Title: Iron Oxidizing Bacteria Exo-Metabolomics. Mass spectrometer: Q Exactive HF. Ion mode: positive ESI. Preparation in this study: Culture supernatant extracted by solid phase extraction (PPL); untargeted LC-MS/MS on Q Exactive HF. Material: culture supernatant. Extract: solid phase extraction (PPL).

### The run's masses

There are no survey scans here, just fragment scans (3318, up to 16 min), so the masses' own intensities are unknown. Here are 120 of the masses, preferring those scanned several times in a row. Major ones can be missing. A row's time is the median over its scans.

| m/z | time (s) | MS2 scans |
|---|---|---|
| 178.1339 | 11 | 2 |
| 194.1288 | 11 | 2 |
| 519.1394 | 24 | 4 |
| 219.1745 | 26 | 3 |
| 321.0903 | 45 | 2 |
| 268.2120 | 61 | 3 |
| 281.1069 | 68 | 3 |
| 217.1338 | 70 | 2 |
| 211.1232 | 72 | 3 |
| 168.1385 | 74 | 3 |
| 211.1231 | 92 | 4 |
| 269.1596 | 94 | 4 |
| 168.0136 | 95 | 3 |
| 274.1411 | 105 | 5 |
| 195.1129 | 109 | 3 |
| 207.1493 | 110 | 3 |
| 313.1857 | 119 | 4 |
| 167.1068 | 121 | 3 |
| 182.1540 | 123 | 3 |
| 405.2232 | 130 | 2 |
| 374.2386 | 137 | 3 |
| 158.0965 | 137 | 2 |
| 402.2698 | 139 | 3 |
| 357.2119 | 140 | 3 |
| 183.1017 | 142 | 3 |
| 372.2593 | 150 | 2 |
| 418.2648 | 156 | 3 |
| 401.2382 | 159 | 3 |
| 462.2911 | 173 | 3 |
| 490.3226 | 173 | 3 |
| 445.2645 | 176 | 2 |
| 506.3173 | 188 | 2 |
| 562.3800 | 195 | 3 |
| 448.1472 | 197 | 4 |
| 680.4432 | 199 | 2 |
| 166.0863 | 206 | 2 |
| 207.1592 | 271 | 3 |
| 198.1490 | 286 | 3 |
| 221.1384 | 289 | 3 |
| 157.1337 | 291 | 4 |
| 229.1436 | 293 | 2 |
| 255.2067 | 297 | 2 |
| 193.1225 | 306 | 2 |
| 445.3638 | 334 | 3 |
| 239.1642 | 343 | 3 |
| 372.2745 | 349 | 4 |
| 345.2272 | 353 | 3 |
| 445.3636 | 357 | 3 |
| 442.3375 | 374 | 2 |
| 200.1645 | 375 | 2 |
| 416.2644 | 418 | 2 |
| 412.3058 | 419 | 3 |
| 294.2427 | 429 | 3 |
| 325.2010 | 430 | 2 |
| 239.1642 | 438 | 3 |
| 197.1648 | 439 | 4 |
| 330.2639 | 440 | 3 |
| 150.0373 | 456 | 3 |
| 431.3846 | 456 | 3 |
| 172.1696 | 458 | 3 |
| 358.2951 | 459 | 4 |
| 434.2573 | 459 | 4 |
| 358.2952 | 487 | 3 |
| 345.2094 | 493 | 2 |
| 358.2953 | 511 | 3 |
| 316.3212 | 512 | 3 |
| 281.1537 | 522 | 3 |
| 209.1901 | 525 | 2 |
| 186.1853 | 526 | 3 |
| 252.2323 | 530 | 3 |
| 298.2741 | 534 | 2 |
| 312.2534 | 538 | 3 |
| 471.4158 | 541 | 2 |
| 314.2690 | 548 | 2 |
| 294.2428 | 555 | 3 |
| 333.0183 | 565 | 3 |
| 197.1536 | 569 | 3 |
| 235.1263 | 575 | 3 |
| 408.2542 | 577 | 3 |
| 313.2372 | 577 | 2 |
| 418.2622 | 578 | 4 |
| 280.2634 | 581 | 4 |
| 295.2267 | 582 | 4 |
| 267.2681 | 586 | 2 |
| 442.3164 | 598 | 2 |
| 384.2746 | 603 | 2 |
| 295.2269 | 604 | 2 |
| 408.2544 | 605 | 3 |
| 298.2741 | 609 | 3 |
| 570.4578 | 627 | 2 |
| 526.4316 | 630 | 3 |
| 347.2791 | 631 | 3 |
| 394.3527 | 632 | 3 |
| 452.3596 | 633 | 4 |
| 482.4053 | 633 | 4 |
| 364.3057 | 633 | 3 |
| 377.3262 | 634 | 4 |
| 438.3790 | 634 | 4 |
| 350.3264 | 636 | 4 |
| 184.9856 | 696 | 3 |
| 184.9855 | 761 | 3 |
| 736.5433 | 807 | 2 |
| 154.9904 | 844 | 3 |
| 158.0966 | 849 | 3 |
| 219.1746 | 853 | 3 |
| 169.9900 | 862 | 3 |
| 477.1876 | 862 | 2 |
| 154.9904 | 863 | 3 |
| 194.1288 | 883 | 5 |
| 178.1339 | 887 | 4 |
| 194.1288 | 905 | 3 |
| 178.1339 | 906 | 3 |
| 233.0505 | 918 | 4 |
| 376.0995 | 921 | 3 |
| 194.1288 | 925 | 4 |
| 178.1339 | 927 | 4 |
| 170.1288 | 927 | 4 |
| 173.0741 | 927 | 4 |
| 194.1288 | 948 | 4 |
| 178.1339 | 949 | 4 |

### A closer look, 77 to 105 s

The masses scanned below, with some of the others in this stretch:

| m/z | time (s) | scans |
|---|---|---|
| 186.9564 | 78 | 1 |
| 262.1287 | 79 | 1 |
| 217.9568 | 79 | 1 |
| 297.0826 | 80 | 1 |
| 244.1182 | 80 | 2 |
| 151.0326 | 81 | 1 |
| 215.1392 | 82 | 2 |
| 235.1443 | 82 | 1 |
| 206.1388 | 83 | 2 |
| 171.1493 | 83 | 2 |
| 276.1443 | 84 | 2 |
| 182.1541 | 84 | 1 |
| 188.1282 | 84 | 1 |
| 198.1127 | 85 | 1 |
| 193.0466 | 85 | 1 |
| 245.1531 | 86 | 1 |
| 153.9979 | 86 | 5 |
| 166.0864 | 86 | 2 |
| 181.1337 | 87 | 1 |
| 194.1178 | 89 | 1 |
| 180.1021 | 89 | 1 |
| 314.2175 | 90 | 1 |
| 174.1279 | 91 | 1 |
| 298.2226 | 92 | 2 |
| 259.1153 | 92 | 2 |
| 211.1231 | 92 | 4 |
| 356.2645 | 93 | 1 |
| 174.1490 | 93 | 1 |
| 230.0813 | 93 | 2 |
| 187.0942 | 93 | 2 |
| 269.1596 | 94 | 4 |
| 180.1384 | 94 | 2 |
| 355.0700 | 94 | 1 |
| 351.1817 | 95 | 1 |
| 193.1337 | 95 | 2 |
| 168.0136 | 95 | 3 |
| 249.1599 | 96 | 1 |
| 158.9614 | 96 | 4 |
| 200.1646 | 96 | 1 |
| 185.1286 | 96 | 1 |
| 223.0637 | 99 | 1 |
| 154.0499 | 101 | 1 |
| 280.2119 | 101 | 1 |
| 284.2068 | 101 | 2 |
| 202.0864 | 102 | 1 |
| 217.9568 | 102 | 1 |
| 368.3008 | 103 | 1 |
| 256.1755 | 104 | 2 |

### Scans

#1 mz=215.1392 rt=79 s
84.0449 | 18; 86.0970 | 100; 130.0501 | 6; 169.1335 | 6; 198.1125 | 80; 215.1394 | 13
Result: Peaks explained: 198.1125 C10H16NO3+, 169.1335 C9H17N2O+, 130.0501 C5H8NO3+, 86.0970 C5H12N+, 84.0449 C4H6NO+. Likely formula C10H18N2O3 ([M+H]+, ion C10H19N2O3+). Class: Carboxylic acids and derivatives.
Ranked candidates for C10H18N2O3 [M+H]+:
2-amino-5-oxo-5-piperidin-1-ylpentanoic acid, NC(CCC(=O)N1CCCCC1)C(=O)O (in silico) (0.13)
not listed (0.87)

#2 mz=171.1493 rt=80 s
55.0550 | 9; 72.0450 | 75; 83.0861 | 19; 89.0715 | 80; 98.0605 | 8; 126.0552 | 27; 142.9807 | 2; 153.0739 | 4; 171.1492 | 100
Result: Peaks explained: 89.0715 C3H9N2O+, 83.0861 C6H11+, 72.0450 C3H6NO+. Likely formula C9H18N2O ([M+H]+, ion C9H19N2O+).
Ranked candidates for C9H18N2O [M+H]+:
3-Cyclohexyl-1,1-dimethylurea, CN(C)C(=O)NC1CCCCC1 (0.10)
not listed (0.90)

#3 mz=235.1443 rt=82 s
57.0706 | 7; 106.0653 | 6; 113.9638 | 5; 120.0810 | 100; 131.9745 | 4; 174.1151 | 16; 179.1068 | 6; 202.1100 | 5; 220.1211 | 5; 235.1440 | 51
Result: Composition C13H19N2O2+; not identified further.
Ranked candidates for C13H18N2O2 [M+H]+:
N-1S-(4-methylaminophenylmethyl)-2-oxo-propyl acetamide, CNc1ccc(CC(NC(C)=O)C(C)=O)cc1 (0.24)
not listed (0.76)

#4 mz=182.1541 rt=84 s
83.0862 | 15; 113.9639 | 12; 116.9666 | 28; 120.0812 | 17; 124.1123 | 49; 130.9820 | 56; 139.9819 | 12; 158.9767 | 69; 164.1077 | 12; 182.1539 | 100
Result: Fragment formulas: 124.1123 C8H14N+, 120.0812 C8H10N+, 83.0862 C6H11+. Best ion formula, uncertain: C11H20NO+. May be an in-source fragment.

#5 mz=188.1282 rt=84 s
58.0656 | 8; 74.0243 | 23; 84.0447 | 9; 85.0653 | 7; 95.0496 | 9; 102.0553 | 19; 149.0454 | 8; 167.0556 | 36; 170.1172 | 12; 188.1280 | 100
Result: Assigned product ions: 170.1172 C9H16NO2+, 102.0553 C4H8NO2+, 74.0243 C2H4NO2+. Composition C9H18NO3+; not identified further.
Ranked candidates for C9H19NO4 [M+H-H2O]+:
Dexpanthenol, CC(C)(CO)C(O)C(=O)NCCCO (0.25)
not listed (0.75)

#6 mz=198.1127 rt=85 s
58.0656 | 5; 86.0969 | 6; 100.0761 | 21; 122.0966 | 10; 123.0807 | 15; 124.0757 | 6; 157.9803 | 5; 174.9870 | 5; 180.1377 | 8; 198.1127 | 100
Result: Appears at about the same time as scan 1, and together they fit one molecule, C10H18N2O3, as [M+H]+ there and [M+H-NH3]+ here. That would make the ion C10H16NO3+.

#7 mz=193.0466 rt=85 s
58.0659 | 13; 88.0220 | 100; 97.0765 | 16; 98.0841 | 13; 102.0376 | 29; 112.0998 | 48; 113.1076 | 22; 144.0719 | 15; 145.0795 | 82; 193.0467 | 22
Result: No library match. Tentative formulas, best first: C6H13N2OS2+, score 0.76. Top candidate: [M+H]+ of C6H12N2OS2.

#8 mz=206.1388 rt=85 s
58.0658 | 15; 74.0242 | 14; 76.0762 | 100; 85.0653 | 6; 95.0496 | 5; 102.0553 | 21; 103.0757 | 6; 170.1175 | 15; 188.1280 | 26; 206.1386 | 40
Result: Fragments: 188.1280 C9H18NO3+, 102.0553 C4H8NO2+, 76.0762 C3H10NO+, 58.0658 C3H8N+. [M+H]+, C9H19NO4, CC(C)(CO)C(O)C(=O)NCCCO, Dexpanthenol [level 2] A positional isomer or stereoisomer could give the same spectrum. (Lipids and lipid-like molecules / Fatty Acyls)

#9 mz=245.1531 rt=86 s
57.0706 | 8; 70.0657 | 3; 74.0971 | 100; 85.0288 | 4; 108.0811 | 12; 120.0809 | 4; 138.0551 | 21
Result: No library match. No formula scored well. Fragments with one fitting formula: 108.0811 C7H10N+, 74.0971 C4H12N+.

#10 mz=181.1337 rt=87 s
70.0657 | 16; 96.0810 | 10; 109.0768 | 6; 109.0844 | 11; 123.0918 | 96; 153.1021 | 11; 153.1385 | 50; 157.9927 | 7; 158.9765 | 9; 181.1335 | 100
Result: Peaks explained: 153.1385 C9H17N2+, 123.0918 C7H11N2+, 70.0657 C4H8N+. Best ion formula, uncertain: C10H17N2O+.

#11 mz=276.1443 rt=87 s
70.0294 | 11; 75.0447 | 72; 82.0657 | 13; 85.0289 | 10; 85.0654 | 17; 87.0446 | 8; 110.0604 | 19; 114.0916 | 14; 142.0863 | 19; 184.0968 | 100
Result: Likely formula C12H21NO6 ([M+H]+, ion C12H22NO6+).

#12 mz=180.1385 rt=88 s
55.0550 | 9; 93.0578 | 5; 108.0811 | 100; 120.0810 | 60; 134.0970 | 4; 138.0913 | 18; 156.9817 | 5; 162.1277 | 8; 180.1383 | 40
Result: Peaks explained: 162.1277 C11H16N+, 138.0913 C8H12NO+, 134.0970 C9H12N+, 120.0810 C8H10N+, 108.0811 C7H10N+, 55.0550 C4H7+. Composition C11H18NO+; not identified further.

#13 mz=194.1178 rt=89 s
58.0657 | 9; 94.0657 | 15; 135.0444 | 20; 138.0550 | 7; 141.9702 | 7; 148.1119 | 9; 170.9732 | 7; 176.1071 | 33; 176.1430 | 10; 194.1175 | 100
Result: Assigned product ions: 176.1071 C11H14NO+, 135.0444 C8H7O2+, 94.0657 C6H8N+. Composition C11H16NO2+; not identified further.

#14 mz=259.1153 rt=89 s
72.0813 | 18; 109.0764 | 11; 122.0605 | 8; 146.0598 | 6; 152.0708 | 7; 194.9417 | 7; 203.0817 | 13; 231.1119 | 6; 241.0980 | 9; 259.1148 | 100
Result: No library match. No formula scored well. Fragments with one fitting formula: 152.0708 C8H10NO2+, 122.0605 C7H8NO+, 109.0764 C6H9N2+, 72.0813 C4H10N+.

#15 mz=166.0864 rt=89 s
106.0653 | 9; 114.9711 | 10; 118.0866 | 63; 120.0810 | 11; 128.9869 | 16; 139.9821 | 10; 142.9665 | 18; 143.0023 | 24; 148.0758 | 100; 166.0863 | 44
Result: Fragment formulas: 148.0758 C9H10NO+, 120.0810 C8H10N+, 106.0653 C7H8N+. Likely formula C9H11NO2 ([M+H]+, ion C9H12NO2+).

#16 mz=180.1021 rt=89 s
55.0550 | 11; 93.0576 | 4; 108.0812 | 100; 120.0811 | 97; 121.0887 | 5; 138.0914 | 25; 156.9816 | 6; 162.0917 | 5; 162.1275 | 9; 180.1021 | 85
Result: Fragment formulas: 138.0914 C8H12NO+, 120.0811 C8H10N+, 108.0812 C7H10N+. Likely formula C10H13NO2 ([M+H]+, ion C10H14NO2+).

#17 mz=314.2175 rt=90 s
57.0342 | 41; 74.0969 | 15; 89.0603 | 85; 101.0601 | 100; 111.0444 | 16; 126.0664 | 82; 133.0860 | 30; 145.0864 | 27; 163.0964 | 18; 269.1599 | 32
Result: Best ion formula, uncertain: C13H32NO7+. This spectrum alone may not be enough to confirm it.

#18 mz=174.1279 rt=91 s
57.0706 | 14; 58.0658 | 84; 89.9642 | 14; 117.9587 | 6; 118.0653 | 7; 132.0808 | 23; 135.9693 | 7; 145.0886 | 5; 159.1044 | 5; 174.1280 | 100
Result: Fragments: 132.0808 C9H10N+, 58.0658 C3H8N+. Likely formula C12H15N ([M+H]+, ion C12H16N+).
Ranked candidates:
6-tert-butyl-3aH-indole, CC(C)(C)C1=CC2=NC=CC2C=C1 as [M+H]+ (0.17)
N-ethyl-4-ethynyl-N-methylcyclohepta-1,3,6-trien-1-amine, C#CC1=CC=C(N(C)CC)C=CC1 as [M+H]+ (0.12)
3-propan-2-yl-6,7-dihydroquinoline, CC(C)c1cnc2c(c1)=CCCC=2 as [M+H]+ (0.06)
Phendimetrazine, CC1C(c2ccccc2)OCCN1C as [M+H-H2O]+ (0.05)
8-propan-2-yl-3,4-dihydroquinoline, CC(C)c1cccc2c1N=CCC2 as [M+H]+ (0.04)
not listed (0.56)

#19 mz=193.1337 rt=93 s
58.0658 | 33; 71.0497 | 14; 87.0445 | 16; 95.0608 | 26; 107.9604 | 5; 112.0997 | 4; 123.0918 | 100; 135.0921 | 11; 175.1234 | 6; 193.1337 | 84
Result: Assigned product ions: 123.0918 C7H11N2+, 95.0608 C5H7N2+, 58.0658 C3H8N+. Composition C11H17N2O+; not identified further.

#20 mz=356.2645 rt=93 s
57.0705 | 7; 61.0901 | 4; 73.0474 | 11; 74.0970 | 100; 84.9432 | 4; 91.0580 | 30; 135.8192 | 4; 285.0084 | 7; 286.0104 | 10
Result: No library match. No formula scored well. Fragments with one fitting formula: 74.0970 C4H12N+, 57.0705 C4H9+.

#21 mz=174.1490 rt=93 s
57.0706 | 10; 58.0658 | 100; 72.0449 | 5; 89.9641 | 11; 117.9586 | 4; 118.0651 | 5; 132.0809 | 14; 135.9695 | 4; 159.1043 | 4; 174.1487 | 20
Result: Assigned ions: 58.0658 C3H8N+, 57.0706 C4H9+. Likely formula C9H19NO2 ([M+H]+, ion C9H20NO2+).

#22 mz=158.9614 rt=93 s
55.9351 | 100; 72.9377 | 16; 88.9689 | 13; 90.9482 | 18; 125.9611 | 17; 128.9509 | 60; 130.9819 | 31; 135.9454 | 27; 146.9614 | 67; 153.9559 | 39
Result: Likely salt cluster ion.

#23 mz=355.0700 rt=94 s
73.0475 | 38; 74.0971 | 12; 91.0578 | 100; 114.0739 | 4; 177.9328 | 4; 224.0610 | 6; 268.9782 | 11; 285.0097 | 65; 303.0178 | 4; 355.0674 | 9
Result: Likely siloxane background ion.

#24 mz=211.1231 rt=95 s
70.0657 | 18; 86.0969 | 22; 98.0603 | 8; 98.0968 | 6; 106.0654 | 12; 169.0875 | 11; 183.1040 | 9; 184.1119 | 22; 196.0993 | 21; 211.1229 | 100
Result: Fragments: 184.1119 C13H14N+, 106.0654 C7H8N+, 70.0657 C4H8N+. Composition C14H15N2+; not identified further.

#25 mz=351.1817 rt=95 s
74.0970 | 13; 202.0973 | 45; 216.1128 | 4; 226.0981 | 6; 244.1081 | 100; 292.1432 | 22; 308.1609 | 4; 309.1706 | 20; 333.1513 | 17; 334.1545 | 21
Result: Fragment formulas: 244.1081 C13H14N3O2+, 226.0981 C13H12N3O+, 202.0973 C11H12N3O+, 74.0970 C4H12N+. Best ion formula, uncertain: C20H23N4O2+.

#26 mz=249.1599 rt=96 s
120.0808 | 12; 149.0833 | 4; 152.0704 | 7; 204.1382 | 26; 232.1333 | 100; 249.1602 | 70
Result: Assigned product ions: 232.1333 C14H18NO2+, 204.1382 C13H18NO+, 152.0704 C8H10NO2+, 120.0808 C8H10N+. Composition C14H21N2O2+; not identified further.

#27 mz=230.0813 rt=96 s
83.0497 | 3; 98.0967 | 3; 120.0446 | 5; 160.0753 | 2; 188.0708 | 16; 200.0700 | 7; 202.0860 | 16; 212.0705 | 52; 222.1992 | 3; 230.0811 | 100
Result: Fragments: 212.0705 C13H10NO2+, 202.0860 C12H12NO2+, 188.0708 C11H10NO2+, 120.0446 C7H6NO+. Likely formula C13H11NO3 ([M+H]+, ion C13H12NO3+).

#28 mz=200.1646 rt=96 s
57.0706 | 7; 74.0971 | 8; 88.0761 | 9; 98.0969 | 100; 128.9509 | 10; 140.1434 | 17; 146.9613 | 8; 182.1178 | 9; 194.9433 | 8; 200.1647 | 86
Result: Peaks explained: 140.1434 C9H18N+, 98.0969 C6H12N+, 88.0761 C4H10NO+. Likely formula C11H21NO2 ([M+H]+, ion C11H22NO2+).

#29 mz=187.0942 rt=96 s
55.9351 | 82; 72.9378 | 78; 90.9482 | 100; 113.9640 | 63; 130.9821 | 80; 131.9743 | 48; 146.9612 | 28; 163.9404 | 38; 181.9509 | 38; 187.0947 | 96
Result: Composition C7H16NaO4+; not identified further. Another ion of the same compound would help confirm this. Much of the strong signal is not assigned to this ion.

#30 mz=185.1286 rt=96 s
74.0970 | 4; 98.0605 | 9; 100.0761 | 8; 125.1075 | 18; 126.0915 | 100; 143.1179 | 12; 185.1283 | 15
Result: Fragment formulas: 143.1179 C7H15N2O+, 126.0915 C7H12NO+, 125.1075 C7H13N2+, 98.0605 C5H8NO+. [M+H]+ of C9H16N2O2, probably N-[3-(2-oxopyrrolidin-1-yl)propyl]acetamide, CC(=O)NCCCN1CCCC1=O. Class: Pyrrolidines.
Ranked candidates for C9H16N2O2 [M+H]+:
N-[3-(2-oxopyrrolidin-1-yl)propyl]acetamide, CC(=O)NCCCN1CCCC1=O (0.76)
not listed (0.24)

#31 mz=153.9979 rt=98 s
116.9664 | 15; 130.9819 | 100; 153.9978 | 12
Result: Likely inorganic or metal-containing ion.

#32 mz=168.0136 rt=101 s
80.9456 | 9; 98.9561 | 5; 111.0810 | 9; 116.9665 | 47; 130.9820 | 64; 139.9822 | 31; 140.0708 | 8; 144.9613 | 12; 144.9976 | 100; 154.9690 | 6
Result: Likely inorganic or metal-containing ion.

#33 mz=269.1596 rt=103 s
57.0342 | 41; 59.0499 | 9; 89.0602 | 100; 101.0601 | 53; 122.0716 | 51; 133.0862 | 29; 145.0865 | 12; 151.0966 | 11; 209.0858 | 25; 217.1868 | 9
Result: Assigned product ions: 101.0601 C5H9O2+, 89.0602 C4H9O2+, 57.0342 C3H5O+. Likely formula C11H24O7 ([M+H]+, ion C11H25O7+). Class: Glycerolipids.
Ranked candidates for C11H24O7 [M+H]+:
OCCOCCOCCOCC(O)COCCO (in silico) (0.12)
OCCOCCOCCOCCOCC(O)CO (0.11)
not listed (0.77)

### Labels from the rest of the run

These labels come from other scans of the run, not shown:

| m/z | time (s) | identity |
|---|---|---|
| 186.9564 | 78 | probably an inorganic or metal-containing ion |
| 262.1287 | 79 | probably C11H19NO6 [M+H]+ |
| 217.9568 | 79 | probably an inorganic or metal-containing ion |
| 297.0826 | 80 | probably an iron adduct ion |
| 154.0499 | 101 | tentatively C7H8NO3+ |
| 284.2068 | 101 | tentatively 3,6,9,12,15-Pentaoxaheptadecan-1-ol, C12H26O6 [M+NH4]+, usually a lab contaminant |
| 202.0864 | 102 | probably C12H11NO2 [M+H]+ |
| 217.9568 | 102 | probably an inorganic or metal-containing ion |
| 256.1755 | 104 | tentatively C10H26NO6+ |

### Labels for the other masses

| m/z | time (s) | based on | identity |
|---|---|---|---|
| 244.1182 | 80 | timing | probably [M+H-H2O]+ of the molecule that gives 262.1287 (C11H19NO6) |
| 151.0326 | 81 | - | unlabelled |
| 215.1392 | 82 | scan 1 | probably C10H18N2O3 [M+H]+ |
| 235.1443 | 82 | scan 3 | C13H19N2O2+ |
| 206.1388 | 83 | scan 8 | putatively Dexpanthenol, C9H19NO4 [M+H]+ |
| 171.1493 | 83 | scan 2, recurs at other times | probably C9H18N2O [M+H]+ (perhaps background, or a peak's tail) |
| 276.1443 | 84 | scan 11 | probably C12H21NO6 [M+H]+ |
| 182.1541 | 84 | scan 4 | tentatively C11H20NO+ |
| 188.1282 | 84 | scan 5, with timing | probably [M+H-H2O]+ of the molecule that gives 206.1388 (putatively Dexpanthenol) |
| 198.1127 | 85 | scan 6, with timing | probably [M+H-NH3]+ of the molecule that gives 215.1392 (C10H18N2O3) |
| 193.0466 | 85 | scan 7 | unlabelled |
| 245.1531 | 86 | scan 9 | unlabelled |
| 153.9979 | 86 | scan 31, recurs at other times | probably an inorganic or metal-containing ion (perhaps background, or a peak's tail) |
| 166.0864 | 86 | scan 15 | probably C9H11NO2 [M+H]+ |
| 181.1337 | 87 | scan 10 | tentatively C10H17N2O+ |
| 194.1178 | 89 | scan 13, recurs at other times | C11H16NO2+ (perhaps background, or a peak's tail) |
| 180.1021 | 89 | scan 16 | probably C10H13NO2 [M+H]+ |
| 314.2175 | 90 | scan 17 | tentatively C13H32NO7+, in a PEG-type series, so probably a contaminant |
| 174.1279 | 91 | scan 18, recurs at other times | probably C12H15N [M+H]+ (perhaps background, or a peak's tail) |
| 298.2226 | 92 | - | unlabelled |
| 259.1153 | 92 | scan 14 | unlabelled |
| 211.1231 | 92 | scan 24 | probably C14H15N2+ |
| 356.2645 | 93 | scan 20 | unlabelled |
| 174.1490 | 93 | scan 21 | probably C9H19NO2 [M+H]+ |
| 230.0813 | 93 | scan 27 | probably C13H11NO3 [M+H]+ |
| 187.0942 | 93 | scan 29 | probably C7H16NaO4+ (the spectrum may be mixed) |
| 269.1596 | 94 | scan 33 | probably C11H24O7 [M+H]+, in a PEG-type series, so probably a contaminant |
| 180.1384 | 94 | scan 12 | C11H18NO+ |
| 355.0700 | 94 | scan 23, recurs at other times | probably a siloxane background ion (perhaps background, or a peak's tail) |
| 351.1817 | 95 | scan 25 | tentatively C20H23N4O2+ |
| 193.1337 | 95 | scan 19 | C11H17N2O+ |
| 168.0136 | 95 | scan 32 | probably an inorganic or metal-containing ion |
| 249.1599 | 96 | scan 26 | C14H21N2O2+ |
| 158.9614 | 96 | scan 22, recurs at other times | probably a salt cluster ion (perhaps background, or a peak's tail) |
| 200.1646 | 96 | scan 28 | probably C11H21NO2 [M+H]+ |
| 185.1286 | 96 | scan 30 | likely N-[3-(2-oxopyrrolidin-1-yl)propyl]acetamide, C9H16N2O2 [M+H]+ |
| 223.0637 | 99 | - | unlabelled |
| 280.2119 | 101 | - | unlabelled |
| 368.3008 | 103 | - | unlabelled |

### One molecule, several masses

- At 79 s, 2 masses probably come from one molecule, C11H19NO6: 262.1287 [M+H]+ and 244.1182 [M+H-H2O]+.
- At 82 s, 2 masses probably come from one molecule, C10H18N2O3: 215.1392 [M+H]+ and 198.1127 [M+H-NH3]+.
- At 83 s, 2 masses probably come from one molecule, putatively Dexpanthenol (C9H19NO4): 206.1388 [M+H]+ and 188.1282 [M+H-H2O]+.